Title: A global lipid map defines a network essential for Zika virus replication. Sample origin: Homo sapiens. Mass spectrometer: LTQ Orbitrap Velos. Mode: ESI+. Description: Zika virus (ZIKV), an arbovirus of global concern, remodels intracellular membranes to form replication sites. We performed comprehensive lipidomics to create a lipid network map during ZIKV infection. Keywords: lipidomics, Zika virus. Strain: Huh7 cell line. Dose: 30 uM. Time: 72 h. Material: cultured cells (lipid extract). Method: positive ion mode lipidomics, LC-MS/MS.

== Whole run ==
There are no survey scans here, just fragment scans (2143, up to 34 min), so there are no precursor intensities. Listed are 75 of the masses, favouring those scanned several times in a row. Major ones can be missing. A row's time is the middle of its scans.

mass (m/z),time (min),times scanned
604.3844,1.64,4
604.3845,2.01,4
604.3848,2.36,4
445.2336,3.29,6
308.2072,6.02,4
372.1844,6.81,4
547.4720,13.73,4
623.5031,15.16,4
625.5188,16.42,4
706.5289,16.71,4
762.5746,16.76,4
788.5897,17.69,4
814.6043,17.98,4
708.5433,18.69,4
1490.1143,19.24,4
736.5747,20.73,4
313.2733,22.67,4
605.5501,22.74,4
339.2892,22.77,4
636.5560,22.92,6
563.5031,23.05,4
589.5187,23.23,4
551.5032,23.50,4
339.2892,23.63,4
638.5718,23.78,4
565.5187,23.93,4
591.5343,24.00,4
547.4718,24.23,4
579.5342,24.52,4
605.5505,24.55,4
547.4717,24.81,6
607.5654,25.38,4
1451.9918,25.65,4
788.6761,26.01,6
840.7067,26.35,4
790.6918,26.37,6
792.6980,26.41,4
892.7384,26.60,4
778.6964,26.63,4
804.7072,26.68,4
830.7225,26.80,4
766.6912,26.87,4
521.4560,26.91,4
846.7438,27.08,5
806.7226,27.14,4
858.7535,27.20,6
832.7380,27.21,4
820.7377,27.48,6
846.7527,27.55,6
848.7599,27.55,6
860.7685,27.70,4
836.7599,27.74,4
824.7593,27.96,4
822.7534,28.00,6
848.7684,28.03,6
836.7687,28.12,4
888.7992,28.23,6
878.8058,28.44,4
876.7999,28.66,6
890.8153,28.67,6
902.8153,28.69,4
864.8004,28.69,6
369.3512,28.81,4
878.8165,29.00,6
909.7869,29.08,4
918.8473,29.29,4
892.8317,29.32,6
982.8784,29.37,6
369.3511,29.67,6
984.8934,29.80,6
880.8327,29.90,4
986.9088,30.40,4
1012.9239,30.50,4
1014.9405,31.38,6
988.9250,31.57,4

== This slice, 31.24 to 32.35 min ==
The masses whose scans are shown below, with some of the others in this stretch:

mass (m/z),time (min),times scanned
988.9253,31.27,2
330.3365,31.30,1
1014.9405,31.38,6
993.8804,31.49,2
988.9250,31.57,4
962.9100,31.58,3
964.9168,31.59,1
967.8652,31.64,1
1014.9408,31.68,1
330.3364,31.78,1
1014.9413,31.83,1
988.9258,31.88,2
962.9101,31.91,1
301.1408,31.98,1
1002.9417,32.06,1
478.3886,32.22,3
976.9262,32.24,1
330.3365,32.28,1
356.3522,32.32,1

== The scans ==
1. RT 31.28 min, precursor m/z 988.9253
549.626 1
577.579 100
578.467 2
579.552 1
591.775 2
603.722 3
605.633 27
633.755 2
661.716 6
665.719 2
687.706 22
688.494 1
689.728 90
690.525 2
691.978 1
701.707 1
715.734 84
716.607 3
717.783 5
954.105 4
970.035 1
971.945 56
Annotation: Composition C63H122NO6+; not identified further.

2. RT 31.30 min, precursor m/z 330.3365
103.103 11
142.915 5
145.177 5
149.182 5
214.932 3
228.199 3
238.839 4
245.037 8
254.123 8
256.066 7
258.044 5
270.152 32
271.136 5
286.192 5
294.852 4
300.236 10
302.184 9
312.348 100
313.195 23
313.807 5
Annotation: Best ion formula, uncertain: C20H44NO2+.

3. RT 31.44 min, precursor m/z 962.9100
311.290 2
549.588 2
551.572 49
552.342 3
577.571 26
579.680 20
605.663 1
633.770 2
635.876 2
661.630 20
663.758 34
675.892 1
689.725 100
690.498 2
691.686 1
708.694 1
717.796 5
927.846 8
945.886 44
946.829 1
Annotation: Best ion formula, uncertain: C61H120NO6+.

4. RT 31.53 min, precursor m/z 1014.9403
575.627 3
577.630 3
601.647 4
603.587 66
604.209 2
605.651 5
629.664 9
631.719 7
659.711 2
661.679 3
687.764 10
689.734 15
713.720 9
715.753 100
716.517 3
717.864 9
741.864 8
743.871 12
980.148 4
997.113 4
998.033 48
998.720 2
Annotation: Best ion formula, uncertain: C65H124NO6+.

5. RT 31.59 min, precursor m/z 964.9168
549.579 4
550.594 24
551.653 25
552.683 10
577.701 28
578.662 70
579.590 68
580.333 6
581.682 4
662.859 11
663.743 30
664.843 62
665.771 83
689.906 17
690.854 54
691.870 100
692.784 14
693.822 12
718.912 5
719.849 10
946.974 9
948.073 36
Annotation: Best ion formula, uncertain: C61H120NO6+. What was isolated is the M+2 isotope of that ion.

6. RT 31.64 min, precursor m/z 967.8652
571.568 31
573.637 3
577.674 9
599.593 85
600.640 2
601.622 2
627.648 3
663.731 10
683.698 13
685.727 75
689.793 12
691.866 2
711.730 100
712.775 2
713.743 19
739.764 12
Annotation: Best ion formula, uncertain: C61H116NaO6+. This ion alone may not settle the call.

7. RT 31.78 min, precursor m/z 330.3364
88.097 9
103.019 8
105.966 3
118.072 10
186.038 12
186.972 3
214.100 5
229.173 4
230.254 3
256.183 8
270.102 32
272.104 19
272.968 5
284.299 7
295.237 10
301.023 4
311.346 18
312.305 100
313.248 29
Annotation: Best ion formula, uncertain: C20H44NO2+.

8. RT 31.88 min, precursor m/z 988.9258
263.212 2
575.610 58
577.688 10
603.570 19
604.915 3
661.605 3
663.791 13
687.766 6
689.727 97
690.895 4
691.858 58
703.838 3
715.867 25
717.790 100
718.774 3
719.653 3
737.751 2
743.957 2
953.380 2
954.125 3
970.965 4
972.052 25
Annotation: Best ion formula, uncertain: C63H122NO6+.

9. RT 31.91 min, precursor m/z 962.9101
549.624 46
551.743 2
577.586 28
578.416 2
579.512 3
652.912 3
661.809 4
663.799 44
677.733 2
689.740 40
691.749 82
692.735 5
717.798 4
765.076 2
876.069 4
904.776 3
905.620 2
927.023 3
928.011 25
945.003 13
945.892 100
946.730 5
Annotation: Best ion formula, uncertain: C61H120NO6+.

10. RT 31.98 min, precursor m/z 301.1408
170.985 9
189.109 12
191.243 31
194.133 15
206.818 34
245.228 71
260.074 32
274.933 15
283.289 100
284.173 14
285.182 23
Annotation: Best ion formula, uncertain: C16H22NaO4+. This scan alone may not settle the call.

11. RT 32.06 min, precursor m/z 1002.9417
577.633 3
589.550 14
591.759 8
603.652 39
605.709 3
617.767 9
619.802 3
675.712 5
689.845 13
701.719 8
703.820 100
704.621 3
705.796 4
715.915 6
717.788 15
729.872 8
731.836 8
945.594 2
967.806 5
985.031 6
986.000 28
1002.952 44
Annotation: Best ion formula, uncertain: C64H124NO6+.

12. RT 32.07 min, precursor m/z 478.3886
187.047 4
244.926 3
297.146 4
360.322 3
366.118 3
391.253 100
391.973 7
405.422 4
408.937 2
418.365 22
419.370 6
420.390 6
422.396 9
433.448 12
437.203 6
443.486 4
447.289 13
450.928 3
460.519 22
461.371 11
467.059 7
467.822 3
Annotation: Best ion formula, uncertain: C29H52NO4+. This scan alone may not settle the call. Some main peaks are unassigned, so the spectrum may be mixed.

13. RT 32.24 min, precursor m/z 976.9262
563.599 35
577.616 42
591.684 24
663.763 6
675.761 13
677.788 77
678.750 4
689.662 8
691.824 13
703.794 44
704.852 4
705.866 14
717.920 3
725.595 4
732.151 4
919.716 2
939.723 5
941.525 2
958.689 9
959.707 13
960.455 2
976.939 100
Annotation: Best ion formula, uncertain: C62H122NO6+.

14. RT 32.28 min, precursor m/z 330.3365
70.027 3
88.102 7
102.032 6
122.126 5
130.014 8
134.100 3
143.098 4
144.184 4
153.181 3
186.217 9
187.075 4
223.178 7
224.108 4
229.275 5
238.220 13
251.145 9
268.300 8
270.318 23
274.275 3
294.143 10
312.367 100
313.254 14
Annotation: Best ion formula, uncertain: C20H44NO2+.

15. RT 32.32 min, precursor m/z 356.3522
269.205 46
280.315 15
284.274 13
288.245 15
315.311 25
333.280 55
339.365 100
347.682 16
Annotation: Best ion formula, uncertain: C22H46NO2+.

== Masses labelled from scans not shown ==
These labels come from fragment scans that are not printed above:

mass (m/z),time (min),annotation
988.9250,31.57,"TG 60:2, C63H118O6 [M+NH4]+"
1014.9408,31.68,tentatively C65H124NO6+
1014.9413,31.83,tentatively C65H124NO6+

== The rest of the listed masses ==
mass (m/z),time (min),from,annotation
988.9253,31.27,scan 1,probably C63H122NO6+
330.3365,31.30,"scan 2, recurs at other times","tentatively C20H44NO2+ (perhaps background, or a peak's tail)"
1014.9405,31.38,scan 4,tentatively C65H124NO6+
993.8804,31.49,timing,probably [M+Na]+ of the molecule that gives 988.9250 (TG 60:2)
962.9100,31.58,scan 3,tentatively C61H120NO6+
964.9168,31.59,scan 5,perhaps an isotope peak of C61H120NO6+
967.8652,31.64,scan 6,tentatively C61H116NaO6+
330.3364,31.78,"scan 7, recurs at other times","tentatively C20H44NO2+ (perhaps background, or a peak's tail)"
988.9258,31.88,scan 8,tentatively C63H122NO6+
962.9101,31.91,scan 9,tentatively C61H120NO6+
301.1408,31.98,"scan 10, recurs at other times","tentatively C16H22NaO4+ (perhaps background, or a peak's tail)"
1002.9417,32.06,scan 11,tentatively C64H124NO6+
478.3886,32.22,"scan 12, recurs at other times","tentatively C29H52NO4+ (the spectrum may be mixed) (perhaps background, or a peak's tail)"
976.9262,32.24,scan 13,tentatively C62H122NO6+
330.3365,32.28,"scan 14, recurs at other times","tentatively C20H44NO2+ (perhaps background, or a peak's tail)"
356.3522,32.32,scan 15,tentatively C22H46NO2+

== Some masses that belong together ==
- At 31.57 min, 2 masses probably come from one molecule, TG 60:2 (C63H118O6): 988.9250 [M+NH4]+ and 993.8804 [M+Na]+.